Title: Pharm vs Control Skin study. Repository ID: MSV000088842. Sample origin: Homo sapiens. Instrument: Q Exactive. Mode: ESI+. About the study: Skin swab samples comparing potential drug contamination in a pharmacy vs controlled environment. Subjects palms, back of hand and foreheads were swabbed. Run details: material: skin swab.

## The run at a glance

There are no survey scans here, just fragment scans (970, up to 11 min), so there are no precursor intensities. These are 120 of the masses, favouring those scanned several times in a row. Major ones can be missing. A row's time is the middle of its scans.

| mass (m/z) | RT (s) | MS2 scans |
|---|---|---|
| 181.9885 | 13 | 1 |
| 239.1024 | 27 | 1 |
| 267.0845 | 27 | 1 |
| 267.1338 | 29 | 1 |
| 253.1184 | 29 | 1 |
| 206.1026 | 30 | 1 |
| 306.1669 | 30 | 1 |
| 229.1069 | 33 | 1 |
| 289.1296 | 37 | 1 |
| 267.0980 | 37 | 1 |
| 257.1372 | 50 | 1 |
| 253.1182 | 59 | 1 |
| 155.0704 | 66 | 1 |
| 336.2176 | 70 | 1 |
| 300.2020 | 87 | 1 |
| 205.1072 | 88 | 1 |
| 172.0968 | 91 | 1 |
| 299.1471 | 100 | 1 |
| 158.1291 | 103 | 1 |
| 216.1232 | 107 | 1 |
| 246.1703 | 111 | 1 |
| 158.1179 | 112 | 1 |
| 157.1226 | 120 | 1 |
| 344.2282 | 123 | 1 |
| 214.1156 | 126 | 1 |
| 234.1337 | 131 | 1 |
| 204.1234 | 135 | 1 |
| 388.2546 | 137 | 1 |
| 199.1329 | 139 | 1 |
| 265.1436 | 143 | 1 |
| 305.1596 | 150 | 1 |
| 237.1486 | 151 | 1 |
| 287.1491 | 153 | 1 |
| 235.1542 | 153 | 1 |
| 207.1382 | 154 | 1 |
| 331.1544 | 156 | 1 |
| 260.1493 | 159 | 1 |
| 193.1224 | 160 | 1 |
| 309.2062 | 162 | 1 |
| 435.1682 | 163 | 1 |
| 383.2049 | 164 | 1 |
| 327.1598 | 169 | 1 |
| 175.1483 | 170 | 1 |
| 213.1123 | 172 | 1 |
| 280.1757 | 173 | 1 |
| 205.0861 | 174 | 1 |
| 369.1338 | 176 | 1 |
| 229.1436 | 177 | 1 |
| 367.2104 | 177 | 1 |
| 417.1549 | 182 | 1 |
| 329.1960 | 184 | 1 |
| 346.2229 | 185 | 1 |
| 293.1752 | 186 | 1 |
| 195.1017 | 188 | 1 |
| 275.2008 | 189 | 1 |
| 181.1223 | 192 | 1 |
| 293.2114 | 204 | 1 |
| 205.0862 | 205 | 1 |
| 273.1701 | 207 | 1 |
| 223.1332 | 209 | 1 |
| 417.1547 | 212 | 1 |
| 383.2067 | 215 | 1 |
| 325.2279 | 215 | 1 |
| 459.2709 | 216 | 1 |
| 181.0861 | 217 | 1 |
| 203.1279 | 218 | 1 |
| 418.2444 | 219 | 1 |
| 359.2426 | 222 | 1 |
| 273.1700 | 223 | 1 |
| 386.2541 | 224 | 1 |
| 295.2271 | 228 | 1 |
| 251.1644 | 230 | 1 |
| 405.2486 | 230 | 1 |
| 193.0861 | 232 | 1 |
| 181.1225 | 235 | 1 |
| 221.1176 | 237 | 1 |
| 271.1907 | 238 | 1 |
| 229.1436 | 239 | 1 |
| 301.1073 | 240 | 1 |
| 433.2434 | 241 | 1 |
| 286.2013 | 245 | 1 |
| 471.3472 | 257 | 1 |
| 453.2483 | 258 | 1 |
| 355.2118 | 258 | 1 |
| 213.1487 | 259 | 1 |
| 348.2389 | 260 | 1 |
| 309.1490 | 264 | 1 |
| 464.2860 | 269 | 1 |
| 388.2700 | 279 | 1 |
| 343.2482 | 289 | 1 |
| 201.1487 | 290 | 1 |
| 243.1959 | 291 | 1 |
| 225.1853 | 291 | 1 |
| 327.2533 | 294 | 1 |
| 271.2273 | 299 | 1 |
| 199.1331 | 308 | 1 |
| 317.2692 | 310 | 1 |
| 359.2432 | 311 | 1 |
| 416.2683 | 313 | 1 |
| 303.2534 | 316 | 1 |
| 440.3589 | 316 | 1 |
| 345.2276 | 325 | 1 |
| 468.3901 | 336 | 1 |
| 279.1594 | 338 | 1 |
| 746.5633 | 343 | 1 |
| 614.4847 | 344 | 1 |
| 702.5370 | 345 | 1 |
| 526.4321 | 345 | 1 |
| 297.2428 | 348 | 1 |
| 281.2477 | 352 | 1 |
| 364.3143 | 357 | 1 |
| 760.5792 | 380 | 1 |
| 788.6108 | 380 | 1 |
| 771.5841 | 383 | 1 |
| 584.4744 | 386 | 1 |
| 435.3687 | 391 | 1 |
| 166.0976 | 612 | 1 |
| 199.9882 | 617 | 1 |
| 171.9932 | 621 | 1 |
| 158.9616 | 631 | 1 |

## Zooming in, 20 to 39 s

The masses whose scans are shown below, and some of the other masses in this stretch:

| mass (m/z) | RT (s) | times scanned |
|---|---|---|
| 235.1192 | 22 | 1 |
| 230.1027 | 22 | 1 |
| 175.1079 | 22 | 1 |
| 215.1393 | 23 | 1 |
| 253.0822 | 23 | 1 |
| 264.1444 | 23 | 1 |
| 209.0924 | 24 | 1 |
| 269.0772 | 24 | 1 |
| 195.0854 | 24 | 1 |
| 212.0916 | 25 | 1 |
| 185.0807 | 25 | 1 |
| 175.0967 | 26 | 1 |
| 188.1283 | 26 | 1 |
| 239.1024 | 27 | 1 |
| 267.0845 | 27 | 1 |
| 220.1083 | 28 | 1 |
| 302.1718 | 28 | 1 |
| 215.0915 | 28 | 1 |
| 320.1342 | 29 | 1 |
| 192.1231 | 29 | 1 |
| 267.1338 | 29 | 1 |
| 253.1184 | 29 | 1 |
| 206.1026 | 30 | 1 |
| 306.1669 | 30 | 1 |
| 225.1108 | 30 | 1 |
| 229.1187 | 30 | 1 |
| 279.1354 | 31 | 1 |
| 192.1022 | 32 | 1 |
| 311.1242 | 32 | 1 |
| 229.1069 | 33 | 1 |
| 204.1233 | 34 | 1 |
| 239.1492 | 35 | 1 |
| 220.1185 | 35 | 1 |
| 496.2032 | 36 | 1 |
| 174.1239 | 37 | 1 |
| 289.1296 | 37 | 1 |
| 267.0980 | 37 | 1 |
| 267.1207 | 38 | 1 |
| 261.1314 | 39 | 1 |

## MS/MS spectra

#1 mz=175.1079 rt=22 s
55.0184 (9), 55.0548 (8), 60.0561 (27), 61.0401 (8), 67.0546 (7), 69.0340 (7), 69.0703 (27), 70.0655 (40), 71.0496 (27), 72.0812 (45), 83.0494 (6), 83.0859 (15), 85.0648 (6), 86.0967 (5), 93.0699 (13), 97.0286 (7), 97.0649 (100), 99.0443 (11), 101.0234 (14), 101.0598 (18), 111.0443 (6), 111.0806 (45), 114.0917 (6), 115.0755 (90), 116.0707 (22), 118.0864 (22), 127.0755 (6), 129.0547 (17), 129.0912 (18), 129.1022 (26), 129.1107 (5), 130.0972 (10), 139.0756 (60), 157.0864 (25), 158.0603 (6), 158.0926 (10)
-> Ion C7H15N2O3+, likely [M+H]+ of C7H14N2O3; structure open. Estimated probability 0.97.
Peak formulas, by exact mass:
- 129.1022 C6H13N2O+ (loss of CH2O2)
- 129.0547 C6H9O3+ (loss of CH6N2)
- 118.0864 C5H12NO2+ (loss of C2H3NO)
- 116.0707 C5H10NO2+ (loss of C2H5NO)
- 115.0755 C6H11O2+ (loss of CH4N2O)
- 114.0917 C6H12NO+ (loss of CH3NO2)
- 111.0443 C6H7O2+
- 101.0598 C5H9O2+ (loss of C2H6N2O)
- 101.0234 C4H5O3+ (loss of C3H10N2)
- 99.0443 C5H7O2+ (loss of C2H8N2O)
- 97.0649 C6H9O+ (loss of CH6N2O2)
- 97.0286 C5H5O2+
- 86.0967 C5H12N+ (loss of C2H3NO3)
- 85.0648 C5H9O+ (loss of C2H6N2O2)
- 83.0859 C6H11+ (loss of CH4N2O3)
- 83.0494 C5H7O+ (loss of C2H8N2O2)
- 72.0812 C4H10N+
- 71.0496 C4H7O+
- 70.0655 C4H8N+
- 69.0703 C5H9+
- 69.0340 C4H5O+
- 67.0546 C5H7+
- 55.0548 C4H7+
- 55.0184 C3H3O+

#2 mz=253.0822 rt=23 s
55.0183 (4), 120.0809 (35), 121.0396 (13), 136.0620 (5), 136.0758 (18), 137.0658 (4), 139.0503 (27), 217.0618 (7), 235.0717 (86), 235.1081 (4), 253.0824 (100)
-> Ion C11H13N2O5+, likely [M+H]+ of C11H12N2O5; structure open. Estimated probability 0.95. Class: Pyridines and derivatives.
Peak formulas, by exact mass:
- 253.0824 precursor
- 235.0717 C11H11N2O4+ (loss of H2O)
- 217.0618 C11H9N2O3+ (loss of 2 H2O)
- 139.0503 C6H7N2O2+
- 136.0758 C8H10NO+
- 121.0396 C6H5N2O+
- 120.0809 C8H10N+
- 55.0183 C3H3O+
Possible structures for C11H12N2O5 [M+H]+ (probability):
- O=C(O)CCCC(=O)Nc1ncccc1C(=O)O (in silico), p=15%
- not listed, p=85%

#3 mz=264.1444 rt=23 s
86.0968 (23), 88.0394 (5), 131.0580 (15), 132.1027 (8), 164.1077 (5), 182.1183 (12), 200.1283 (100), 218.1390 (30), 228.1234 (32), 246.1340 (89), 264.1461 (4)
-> Level 3: related to the [M+H]+ ion of a known compound, CC(C)CC(NC(C=O)C(O)C(O)C(O)CO)C(=O)O, with -CH2O (-30.0106 Da). That gives C11H21NO6 ([M+H]+). The scaffold is a hypothesis.
Peak formulas, by exact mass:
- 264.1461 precursor
- 246.1340 C11H20NO5+ (loss of H2O)
- 228.1234 C11H18NO4+ (loss of 2 H2O)
- 218.1390 C10H20NO4+ (loss of CH2O2)
- 200.1283 C10H18NO3+ (loss of CH2O2 + H2O)
- 182.1183 C10H16NO2+
- 164.1077 C10H14NO+
- 132.1027 C6H14NO2+
- 88.0394 C3H6NO2+
- 86.0968 C5H12N+

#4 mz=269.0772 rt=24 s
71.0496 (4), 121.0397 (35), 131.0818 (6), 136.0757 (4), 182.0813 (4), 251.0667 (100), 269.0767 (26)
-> Ion C11H13N2O6+, likely [M+H]+ of C11H12N2O6; structure open. Estimated probability 0.85.
Peak formulas, by exact mass:
- 269.0767 precursor
- 251.0667 C11H11N2O5+ (loss of H2O)
- 182.0813 C9H12NO3+ (loss of C2HNO3)
- 136.0757 C8H10NO+
- 121.0397 C6H5N2O+
- 71.0496 C4H7O+
Possible structures for C11H12N2O6 [M+H]+ (probability):
- 2-[(2-oxo-1H-pyridine-3-carbonyl)amino]pentanedioic acid, O=C(O)CCC(NC(=O)c1ccc[nH]c1=O)C(=O)O, p=10%
- not listed, p=90%

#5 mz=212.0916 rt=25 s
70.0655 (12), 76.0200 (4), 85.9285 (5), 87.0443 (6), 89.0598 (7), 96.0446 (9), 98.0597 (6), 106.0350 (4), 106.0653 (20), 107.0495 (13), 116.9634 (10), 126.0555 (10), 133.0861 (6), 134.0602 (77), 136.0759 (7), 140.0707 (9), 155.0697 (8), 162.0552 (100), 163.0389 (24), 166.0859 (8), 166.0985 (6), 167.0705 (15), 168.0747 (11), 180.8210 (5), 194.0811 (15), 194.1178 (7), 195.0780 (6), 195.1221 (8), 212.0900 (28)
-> Composition C10H14NO4+; not identified further. Estimated probability 1.00.
Peak formulas, by exact mass:
- 212.0900 precursor
- 194.0811 C10H12NO3+ (loss of H2O)
- 167.0705 C9H11O3+ (loss of CH3NO)
- 166.0859 C9H12NO2+ (loss of CH2O2)
- 163.0389 C9H7O3+
- 162.0552 C9H8NO2+
- 155.0697 C8H11O3+ (loss of C2H3NO)
- 140.0707 C7H10NO2+ (loss of C3H4O2)
- 136.0759 C8H10NO+ (loss of C2H4O3)
- 134.0602 C8H8NO+ (loss of C2H6O3)
- 126.0555 C6H8NO2+ (loss of C4H6O2)
- 107.0495 C7H7O+
- 106.0653 C7H8N+
- 98.0597 C5H8NO+
- 96.0446 C5H6NO+
- 89.0598 C4H9O2+
- 87.0443 C4H7O2+
- 70.0655 C4H8N+

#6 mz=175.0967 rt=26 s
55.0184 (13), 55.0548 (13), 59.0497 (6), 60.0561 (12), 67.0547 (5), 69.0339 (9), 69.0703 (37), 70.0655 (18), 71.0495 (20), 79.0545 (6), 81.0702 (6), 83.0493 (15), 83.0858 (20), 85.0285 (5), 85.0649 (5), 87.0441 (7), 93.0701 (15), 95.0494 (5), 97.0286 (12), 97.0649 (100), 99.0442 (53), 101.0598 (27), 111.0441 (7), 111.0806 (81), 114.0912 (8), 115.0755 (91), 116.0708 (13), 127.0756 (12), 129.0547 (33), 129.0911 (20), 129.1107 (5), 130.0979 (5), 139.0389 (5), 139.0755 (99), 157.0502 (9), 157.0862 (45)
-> Best formula C8H14O4 as [M+H]+; not identified further.
Peak formulas, by exact mass:
- 157.0862 C8H13O3+ (loss of H2O)
- 139.0755 C8H11O2+ (loss of 2 H2O)
- 129.0911 C7H13O2+ (loss of CH2O2)
- 129.0547 C6H9O3+ (loss of C2H6O)
- 127.0756 C7H11O2+ (loss of CH4O2)
- 115.0755 C6H11O2+ (loss of C2H4O2)
- 111.0806 C7H11O+ (loss of CH2O2 + H2O)
- 111.0441 C6H7O2+
- 101.0598 C5H9O2+ (loss of C3H6O2)
- 99.0442 C5H7O2+ (loss of C3H8O2)
- 97.0649 C6H9O+ (loss of C2H6O3)
- 97.0286 C5H5O2+
- 95.0494 C6H7O+
- 93.0701 C7H9+
- 87.0441 C4H7O2+ (loss of C4H8O2)
- 85.0649 C5H9O+ (loss of C3H6O3)
- 85.0285 C4H5O2+ (loss of C4H10O2)
- 83.0858 C6H11+ (loss of C2H4O4)
- 83.0493 C5H7O+ (loss of C3H8O3)
- 81.0702 C6H9+ (loss of C2H6O4)
- 79.0545 C6H7+
- 71.0495 C4H7O+
- 69.0703 C5H9+
- 69.0339 C4H5O+
- 67.0547 C5H7+
- 59.0497 C3H7O+
- 55.0548 C4H7+
- 55.0184 C3H3O+

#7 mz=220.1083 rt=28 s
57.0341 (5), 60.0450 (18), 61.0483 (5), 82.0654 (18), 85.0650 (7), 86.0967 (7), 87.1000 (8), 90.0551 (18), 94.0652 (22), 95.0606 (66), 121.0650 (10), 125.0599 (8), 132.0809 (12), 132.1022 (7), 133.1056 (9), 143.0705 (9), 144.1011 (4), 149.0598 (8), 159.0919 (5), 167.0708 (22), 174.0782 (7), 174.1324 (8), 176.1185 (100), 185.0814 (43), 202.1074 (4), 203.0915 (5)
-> Ion C11H14N3O2+, likely [M+H]+ of C11H13N3O2; structure open. Estimated probability 0.92.
Peak formulas, by exact mass:
- 176.1185 C10H14N3+ (loss of CO2)
- 159.0919 C10H11N2+ (loss of CH3NO2)
- 149.0598 C9H9O2+ (loss of C2H5N3)
- 132.0809 C9H10N+ (loss of C2H4N2O2)
- 125.0599 C7H9O2+ (loss of C4H5N3)
- 121.0650 C8H9O+ (loss of C3H5N3O)
- 95.0606 C5H7N2+
- 94.0652 C6H8N+
- 90.0551 C3H8NO2+
- 85.0650 C5H9O+
- 82.0654 C5H8N+
- 60.0450 C2H6NO+
- 57.0341 C3H5O+

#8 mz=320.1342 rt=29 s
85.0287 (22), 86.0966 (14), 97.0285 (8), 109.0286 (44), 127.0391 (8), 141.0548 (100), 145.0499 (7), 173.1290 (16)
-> Composition C13H22NO8+; not identified further. Estimated probability 1.00. Class: Organooxygen compounds.
Peak formulas, by exact mass:
- 145.0499 C6H9O4+
- 141.0548 C7H9O3+
- 127.0391 C6H7O3+
- 109.0286 C6H5O2+
- 97.0285 C5H5O2+
- 85.0287 C4H5O2+

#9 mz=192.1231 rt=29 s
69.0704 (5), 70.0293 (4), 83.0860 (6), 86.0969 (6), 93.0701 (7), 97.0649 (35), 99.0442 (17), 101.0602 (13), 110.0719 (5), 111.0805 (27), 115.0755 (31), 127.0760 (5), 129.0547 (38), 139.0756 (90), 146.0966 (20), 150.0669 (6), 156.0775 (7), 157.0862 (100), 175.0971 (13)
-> Elutes with scan 6, and the two masses fit one molecule, C8H14O4, as [M+H]+ there and [M+NH4]+ here. So this ion is probably C8H18NO4+.
Peak formulas, by exact mass:
- 175.0971 C8H15O4+ (loss of NH3)
- 157.0862 C8H13O3+ (loss of H2O + NH3)
- 139.0756 C8H11O2+ (loss of 2 H2O + NH3)
- 129.0547 C6H9O3+
- 127.0760 C7H11O2+
- 115.0755 C6H11O2+ (loss of C2H7NO2)
- 111.0805 C7H11O+
- 101.0602 C5H9O2+ (loss of C3H9NO2)
- 99.0442 C5H7O2+
- 97.0649 C6H9O+
- 93.0701 C7H9+
- 83.0860 C6H11+
- 69.0704 C5H9+

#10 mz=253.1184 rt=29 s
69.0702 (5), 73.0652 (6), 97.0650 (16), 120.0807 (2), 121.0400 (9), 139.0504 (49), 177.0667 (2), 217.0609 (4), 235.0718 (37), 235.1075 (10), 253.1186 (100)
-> Ion C12H17N2O4+, likely [M+H]+ of C12H16N2O4; structure open. Estimated probability 0.95.
Peak formulas, by exact mass:
- 253.1186 precursor
- 235.1075 C12H15N2O3+ (loss of H2O)
- 177.0667 C9H9N2O2+ (loss of C3H8O2)
- 139.0504 C6H7N2O2+
- 121.0400 C6H5N2O+
- 120.0807 C8H10N+
- 97.0650 C6H9O+
- 73.0652 C4H9O+
- 69.0702 C5H9+

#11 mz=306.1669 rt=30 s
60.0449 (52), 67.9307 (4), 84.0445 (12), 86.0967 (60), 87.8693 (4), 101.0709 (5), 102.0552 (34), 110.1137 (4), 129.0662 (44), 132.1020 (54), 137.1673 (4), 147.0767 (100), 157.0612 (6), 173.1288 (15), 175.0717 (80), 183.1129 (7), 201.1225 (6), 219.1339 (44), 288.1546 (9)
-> Ion C12H24N3O6+, likely [M+H]+ of C12H23N3O6; structure open. Estimated probability 1.00. Class: Polypeptides.
Peak formulas, by exact mass:
- 219.1339 C9H19N2O4+ (loss of C3H5NO2)
- 183.1129 C9H15N2O2+
- 175.0717 C6H11N2O4+
- 173.1288 C8H17N2O2+
- 157.0612 C6H9N2O3+
- 147.0767 C5H11N2O3+
- 132.1020 C6H14NO2+
- 129.0662 C5H9N2O2+
- 102.0552 C4H8NO2+
- 101.0709 C4H9N2O+
- 86.0967 C5H12N+
- 84.0445 C4H6NO+
- 60.0449 C2H6NO+
Possible structures for C12H23N3O6 [M+H]+ (probability):
- Ser-Ser-Leu, CC(C)CC(NC(=O)C(CO)NC(=O)C(N)CO)C(=O)O, p=49%
- Ser-Ser-Ile, CCC(C)C(NC(=O)C(CO)NC(=O)C(N)CO)C(=O)O, p=10%
- not listed, p=41%

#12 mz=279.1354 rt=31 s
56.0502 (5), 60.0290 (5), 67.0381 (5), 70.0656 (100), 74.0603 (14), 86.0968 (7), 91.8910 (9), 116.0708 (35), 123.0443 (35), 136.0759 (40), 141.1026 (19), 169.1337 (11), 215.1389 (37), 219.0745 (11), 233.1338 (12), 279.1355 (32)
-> Ion C14H19N2O4+, likely [M+H]+ of C14H18N2O4; structure open. Estimated probability 0.95. Class: Carboxylic acids and derivatives.
Peak formulas, by exact mass:
- 279.1355 precursor
- 141.1026 C7H13N2O+
- 136.0759 C8H10NO+
- 123.0443 C7H7O2+
- 116.0708 C5H10NO2+
- 86.0968 C5H12N+
- 74.0603 C3H8NO+
- 70.0656 C4H8N+
- 56.0502 C3H6N+

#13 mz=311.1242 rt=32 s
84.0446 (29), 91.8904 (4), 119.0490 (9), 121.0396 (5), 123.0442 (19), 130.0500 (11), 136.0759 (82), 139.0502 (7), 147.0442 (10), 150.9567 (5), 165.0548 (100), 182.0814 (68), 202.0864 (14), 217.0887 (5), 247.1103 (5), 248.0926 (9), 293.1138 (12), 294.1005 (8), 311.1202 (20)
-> C14H18N2O6, seen as [M+H]+. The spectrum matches Glutamyltyrosine, NC(CCC(O)=NC(Cc1ccc(O)cc1)C(=O)O)C(=O)O (MSI level 2). Class: Carboxylic acids and derivatives.
Peak formulas, by exact mass:
- 248.0926 C13H14NO4+ (loss of CH5NO2)
- 202.0864 C12H12NO2+
- 182.0814 C9H12NO3+
- 165.0548 C9H9O3+
- 147.0442 C9H7O2+
- 136.0759 C8H10NO+ tyrosine immonium
- 130.0500 C5H8NO3+
- 123.0442 C7H7O2+
- 119.0490 C8H7O+
- 84.0446 C4H6NO+

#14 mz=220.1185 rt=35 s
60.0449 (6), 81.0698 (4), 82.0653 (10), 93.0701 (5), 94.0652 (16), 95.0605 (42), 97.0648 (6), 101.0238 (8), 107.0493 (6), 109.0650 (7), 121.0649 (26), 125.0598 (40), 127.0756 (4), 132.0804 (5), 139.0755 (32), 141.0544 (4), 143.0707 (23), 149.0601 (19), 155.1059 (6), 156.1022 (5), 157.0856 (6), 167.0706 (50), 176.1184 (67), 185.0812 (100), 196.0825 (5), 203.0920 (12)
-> Ion C9H18NO5+, likely [M+NH4]+ of C9H14O5; structure open. Estimated probability 0.98.
Peak formulas, by exact mass:
- 203.0920 C9H15O5+ (loss of NH3)
- 185.0812 C9H13O4+ (loss of H2O + NH3)
- 167.0706 C9H11O3+ (loss of 2 H2O + NH3)
- 157.0856 C8H13O3+ (loss of CH5NO2)
- 156.1022 C8H14NO2+ (loss of CH2O2 + H2O)
- 149.0601 C9H9O2+
- 143.0707 C7H11O3+ (loss of C2H7NO2)
- 141.0544 C7H9O3+
- 139.0755 C8H11O2+
- 127.0756 C7H11O2+ (loss of C2H7NO3)
- 125.0598 C7H9O2+
- 121.0649 C8H9O+
- 109.0650 C7H9O+
- 107.0493 C7H7O+
- 101.0238 C4H5O3+
- 93.0701 C7H9+
- 81.0698 C6H9+
Possible structures for C9H14O5 [M+NH4]+ (probability):
- O=C(O)CCC1CCC(CC(=O)O)O1 (in silico), p=12%
- not listed, p=88%

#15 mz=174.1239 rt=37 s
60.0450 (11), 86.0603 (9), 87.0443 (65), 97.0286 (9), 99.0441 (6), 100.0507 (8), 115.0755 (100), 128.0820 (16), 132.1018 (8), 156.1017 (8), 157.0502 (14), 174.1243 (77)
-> Ion C7H16N3O2+, likely [M+H]+ of C7H15N3O2; structure open. Estimated probability 0.97. Class: Carboxylic acids and derivatives.
Peak formulas, by exact mass:
- 174.1243 precursor
- 132.1018 C6H14NO2+ (loss of CH2N2)
- 128.0820 C5H10N3O+ (loss of C2H6O)
- 115.0755 C6H11O2+ (loss of CH5N3)
- 100.0507 C3H6N3O+ (loss of C4H10O)
- 99.0441 C5H7O2+ (loss of C2H9N3)
- 87.0443 C4H7O2+ (loss of C3H9N3)
- 86.0603 C4H8NO+ (loss of C3H8N2O)
- 60.0450 C2H6NO+
Possible structures for C7H15N3O2 [M+H]+ (probability):
- ethyl 4-(diaminomethylideneamino)butanoate, CCOC(=O)CCCNC(=N)N (in silico), p=17%
- not listed, p=83%

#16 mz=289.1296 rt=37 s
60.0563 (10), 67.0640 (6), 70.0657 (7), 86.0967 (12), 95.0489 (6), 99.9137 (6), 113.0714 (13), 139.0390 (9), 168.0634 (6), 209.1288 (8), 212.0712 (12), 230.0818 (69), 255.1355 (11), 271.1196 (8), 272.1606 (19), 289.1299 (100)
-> Best ion formula, uncertain: C14H17N4O3+. Estimated probability 0.51.
Peak formulas, by exact mass:
- 289.1299 precursor
- 271.1196 C14H15N4O2+ (loss of H2O)
- 230.0818 C13H12NO3+ (loss of CH5N3)
- 212.0712 C13H10NO2+ (loss of CH7N3O)
- 139.0390 C7H7O3+
- 113.0714 C5H9N2O+
- 95.0489 C6H7O+
- 86.0967 C5H12N+
- 70.0657 C4H8N+

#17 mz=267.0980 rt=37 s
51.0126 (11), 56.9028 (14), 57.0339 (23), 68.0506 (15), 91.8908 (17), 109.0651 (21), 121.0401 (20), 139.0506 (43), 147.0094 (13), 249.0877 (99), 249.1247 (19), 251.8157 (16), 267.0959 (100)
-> Composition C12H15N2O5+; not identified further. Estimated probability 0.99.
Peak formulas, by exact mass:
- 267.0959 precursor
- 249.0877 C12H13N2O4+ (loss of H2O)
- 139.0506 C6H7N2O2+
- 121.0401 C6H5N2O+
- 109.0651 C7H9O+
- 57.0339 C3H5O+

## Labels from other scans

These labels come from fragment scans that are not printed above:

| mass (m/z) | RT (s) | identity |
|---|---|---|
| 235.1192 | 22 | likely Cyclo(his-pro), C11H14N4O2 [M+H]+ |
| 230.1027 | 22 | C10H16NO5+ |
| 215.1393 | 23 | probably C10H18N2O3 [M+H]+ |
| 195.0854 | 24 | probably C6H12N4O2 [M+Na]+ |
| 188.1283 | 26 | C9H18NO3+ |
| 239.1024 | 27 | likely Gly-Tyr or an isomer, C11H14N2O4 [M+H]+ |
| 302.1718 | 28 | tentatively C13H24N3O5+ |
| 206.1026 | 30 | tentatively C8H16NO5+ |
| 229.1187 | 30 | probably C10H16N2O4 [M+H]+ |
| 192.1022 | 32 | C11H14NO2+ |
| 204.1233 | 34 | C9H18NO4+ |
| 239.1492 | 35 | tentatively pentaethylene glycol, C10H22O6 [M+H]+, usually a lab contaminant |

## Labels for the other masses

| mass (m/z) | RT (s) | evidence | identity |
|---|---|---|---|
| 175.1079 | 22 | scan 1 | probably C7H14N2O3 [M+H]+ |
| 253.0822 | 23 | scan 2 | probably C11H12N2O5 [M+H]+ |
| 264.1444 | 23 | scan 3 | probably C11H21NO6 [M+H]+ |
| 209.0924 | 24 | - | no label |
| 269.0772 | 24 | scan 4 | probably C11H12N2O6 [M+H]+ |
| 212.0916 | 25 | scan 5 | C10H14NO4+ |
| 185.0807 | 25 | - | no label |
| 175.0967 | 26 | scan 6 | probably C8H14O4 [M+H]+ |
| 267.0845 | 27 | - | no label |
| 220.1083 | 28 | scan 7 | probably C11H13N3O2 [M+H]+ |
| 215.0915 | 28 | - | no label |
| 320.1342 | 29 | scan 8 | C13H22NO8+ |
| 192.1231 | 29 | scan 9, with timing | probably [M+NH4]+ of the molecule that gives 175.0967 (C8H14O4) |
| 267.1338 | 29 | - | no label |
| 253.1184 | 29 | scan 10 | probably C12H16N2O4 [M+H]+ |
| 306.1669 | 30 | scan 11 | probably C12H23N3O6 [M+H]+ |
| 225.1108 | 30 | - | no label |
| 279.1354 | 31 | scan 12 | probably C14H18N2O4 [M+H]+ |
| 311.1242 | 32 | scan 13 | putatively Glutamyltyrosine, C14H18N2O6 [M+H]+ |
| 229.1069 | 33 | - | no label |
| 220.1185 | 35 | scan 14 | probably C9H14O5 [M+NH4]+ |
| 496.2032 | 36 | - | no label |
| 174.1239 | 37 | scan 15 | probably C7H15N3O2 [M+H]+ |
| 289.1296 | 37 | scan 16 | tentatively C14H17N4O3+ |
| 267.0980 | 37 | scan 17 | C12H15N2O5+ |
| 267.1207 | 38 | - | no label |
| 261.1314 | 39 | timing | probably [M+Na]+ of the molecule that gives 239.1492 (tentatively pentaethylene glycol), usually a lab contaminant |

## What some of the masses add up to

- At 26 s, 2 masses probably come from one molecule, C8H14O4: 175.0967 [M+H]+ and 192.1231 [M+NH4]+.
- At 35 s, 2 masses probably come from one molecule, tentatively pentaethylene glycol (C10H22O6), usually a lab contaminant: 239.1492 [M+H]+ and 261.1314 [M+Na]+.